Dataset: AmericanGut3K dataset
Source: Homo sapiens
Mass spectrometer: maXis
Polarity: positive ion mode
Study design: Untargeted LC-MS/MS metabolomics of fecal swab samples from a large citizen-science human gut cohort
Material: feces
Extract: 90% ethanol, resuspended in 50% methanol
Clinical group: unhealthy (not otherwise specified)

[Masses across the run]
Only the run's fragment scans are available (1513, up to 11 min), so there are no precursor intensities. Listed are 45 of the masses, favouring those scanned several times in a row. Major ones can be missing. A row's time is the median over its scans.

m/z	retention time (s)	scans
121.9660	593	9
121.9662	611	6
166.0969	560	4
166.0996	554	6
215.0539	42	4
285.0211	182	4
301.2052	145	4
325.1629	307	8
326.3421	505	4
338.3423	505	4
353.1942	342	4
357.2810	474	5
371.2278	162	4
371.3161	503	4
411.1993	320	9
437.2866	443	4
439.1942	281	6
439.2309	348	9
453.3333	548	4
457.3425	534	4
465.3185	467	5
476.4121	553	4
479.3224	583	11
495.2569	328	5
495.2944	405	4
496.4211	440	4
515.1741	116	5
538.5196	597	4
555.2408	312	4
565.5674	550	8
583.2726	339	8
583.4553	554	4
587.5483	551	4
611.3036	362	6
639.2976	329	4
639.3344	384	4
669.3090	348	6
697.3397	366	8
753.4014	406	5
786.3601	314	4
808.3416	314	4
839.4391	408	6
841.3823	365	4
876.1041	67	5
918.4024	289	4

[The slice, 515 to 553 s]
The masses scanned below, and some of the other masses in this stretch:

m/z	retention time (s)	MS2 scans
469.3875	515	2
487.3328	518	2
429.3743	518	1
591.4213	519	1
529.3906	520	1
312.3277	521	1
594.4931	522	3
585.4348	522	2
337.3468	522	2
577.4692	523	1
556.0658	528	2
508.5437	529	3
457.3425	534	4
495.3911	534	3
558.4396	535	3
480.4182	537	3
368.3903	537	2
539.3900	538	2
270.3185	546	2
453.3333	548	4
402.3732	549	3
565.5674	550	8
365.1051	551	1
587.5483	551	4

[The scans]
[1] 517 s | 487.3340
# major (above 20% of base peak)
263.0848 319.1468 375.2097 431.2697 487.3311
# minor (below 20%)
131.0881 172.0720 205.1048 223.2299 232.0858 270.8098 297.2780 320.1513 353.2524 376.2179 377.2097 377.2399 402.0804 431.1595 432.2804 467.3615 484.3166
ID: Ion C30H48O3P+, likely [M+H]+ of C30H47O3P; structure open. Class: Benzene and substituted derivatives.
Assigned peaks: 487.3311 C30H48O3P+ (precursor); 432.2804 C26H41O3P+•; 431.2697 C26H40O3P+ loss of C4H8; 375.2097 C22H32O3P+; 319.1468 C18H24O3P+
Possible structures for C30H47O3P [M+H]+ (probability): CCP(=O)(Oc1ccc(C(C)(C)C)cc1C(C)(C)C)Oc1ccc(C(C)(C)C)cc1C(C)(C)C (in silico), p=0.13; bis(2,4-ditert-butylphenyl) ethyl phosphite, CCOP(Oc1ccc(C(C)(C)C)cc1C(C)(C)C)Oc1ccc(C(C)(C)C)cc1C(C)(C)C, p=0.06; bis(2,4-ditert-butyl-6-methylphenyl) hydrogen phosphite, Cc1cc(C(C)(C)C)cc(C(C)(C)C)c1OP(O)Oc1c(C)cc(C(C)(C)C)cc1C(C)(C)C, p=0.04; other, p=0.77

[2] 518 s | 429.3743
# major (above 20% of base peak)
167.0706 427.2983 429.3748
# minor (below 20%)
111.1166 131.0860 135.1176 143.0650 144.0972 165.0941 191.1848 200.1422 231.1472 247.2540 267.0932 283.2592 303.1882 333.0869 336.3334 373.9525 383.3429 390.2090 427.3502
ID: Best ion formula, uncertain: C29H49O2+. A better scan would help confirm this.

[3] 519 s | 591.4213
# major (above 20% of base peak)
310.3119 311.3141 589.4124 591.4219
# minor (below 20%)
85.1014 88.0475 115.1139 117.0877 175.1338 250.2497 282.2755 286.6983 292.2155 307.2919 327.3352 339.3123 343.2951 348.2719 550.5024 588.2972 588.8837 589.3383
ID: By mass alone: 85.1014 C6H13+. Formula: undetermined. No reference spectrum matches.

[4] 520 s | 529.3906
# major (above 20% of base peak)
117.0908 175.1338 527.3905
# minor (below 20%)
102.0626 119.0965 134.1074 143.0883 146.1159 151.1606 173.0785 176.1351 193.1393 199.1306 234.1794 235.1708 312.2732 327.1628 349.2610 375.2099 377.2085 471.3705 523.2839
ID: Best ion formula, uncertain: C33H53O5+. A better scan would help confirm this. Some main peaks are unassigned, so the spectrum may be mixed.

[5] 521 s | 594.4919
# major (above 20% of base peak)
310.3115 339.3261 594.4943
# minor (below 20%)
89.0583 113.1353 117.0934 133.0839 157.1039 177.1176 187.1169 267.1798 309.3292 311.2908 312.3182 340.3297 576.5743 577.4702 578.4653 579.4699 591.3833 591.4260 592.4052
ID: Best ion formula, uncertain: C32H68NO8+. Another ion of the same compound would help confirm this. Some main peaks are unassigned, so the spectrum may be mixed.

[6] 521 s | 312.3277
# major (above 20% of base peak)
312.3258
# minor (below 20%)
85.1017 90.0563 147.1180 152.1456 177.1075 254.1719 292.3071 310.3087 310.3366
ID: Best ion formula, uncertain: C20H42NO+. A better scan would help confirm this.

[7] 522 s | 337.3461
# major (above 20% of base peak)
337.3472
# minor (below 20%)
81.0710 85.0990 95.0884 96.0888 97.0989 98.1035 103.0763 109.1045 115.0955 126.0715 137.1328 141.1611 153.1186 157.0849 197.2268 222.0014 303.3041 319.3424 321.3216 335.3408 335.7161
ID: Composition C23H45O+; not identified further. A better scan would help confirm this.

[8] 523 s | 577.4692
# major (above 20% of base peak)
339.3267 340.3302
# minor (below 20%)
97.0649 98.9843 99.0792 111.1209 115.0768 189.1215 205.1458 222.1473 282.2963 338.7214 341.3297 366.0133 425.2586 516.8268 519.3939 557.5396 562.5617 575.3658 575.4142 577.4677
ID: Best ion formula, uncertain: C32H65O8+. A better scan would help confirm this.
Assigned peaks: 577.4677 C32H65O8+ (precursor); 339.3267 C22H43O2+
Possible structures for C32H64O8 [M+H]+ (probability): CCCCCCCCCCCCCCCCCC(=O)OCCCCOCCOCCOCCOCCOCCO, p=0.09; CCCCCCCCC=CCCCCCCCCOCCOCCOCCOCCOCCOCCOCCO, p=0.05; other, p=0.86

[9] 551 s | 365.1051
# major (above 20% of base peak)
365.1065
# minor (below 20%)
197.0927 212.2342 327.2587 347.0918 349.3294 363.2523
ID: Best ion formula, uncertain: C12H22NaO11+.

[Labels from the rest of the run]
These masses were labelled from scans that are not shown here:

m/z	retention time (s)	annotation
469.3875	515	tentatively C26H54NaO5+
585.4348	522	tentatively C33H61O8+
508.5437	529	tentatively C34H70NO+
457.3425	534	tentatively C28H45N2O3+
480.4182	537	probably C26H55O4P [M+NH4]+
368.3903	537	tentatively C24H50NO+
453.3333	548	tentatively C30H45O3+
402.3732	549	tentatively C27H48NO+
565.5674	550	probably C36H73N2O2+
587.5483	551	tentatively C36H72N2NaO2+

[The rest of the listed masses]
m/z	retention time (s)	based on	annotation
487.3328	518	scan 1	probably C30H47O3P [M+H]+
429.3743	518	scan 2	tentatively C29H49O2+
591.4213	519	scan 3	unlabelled
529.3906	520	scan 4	tentatively C33H53O5+ (the spectrum may be mixed)
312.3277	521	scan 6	tentatively C20H42NO+
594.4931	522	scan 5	tentatively C32H68NO8+ (the spectrum may be mixed)
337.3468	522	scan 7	probably C23H45O+
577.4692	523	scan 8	tentatively C32H65O8+
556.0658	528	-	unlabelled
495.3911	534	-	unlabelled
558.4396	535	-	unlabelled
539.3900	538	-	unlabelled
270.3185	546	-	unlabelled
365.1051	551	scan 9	tentatively C12H22NaO11+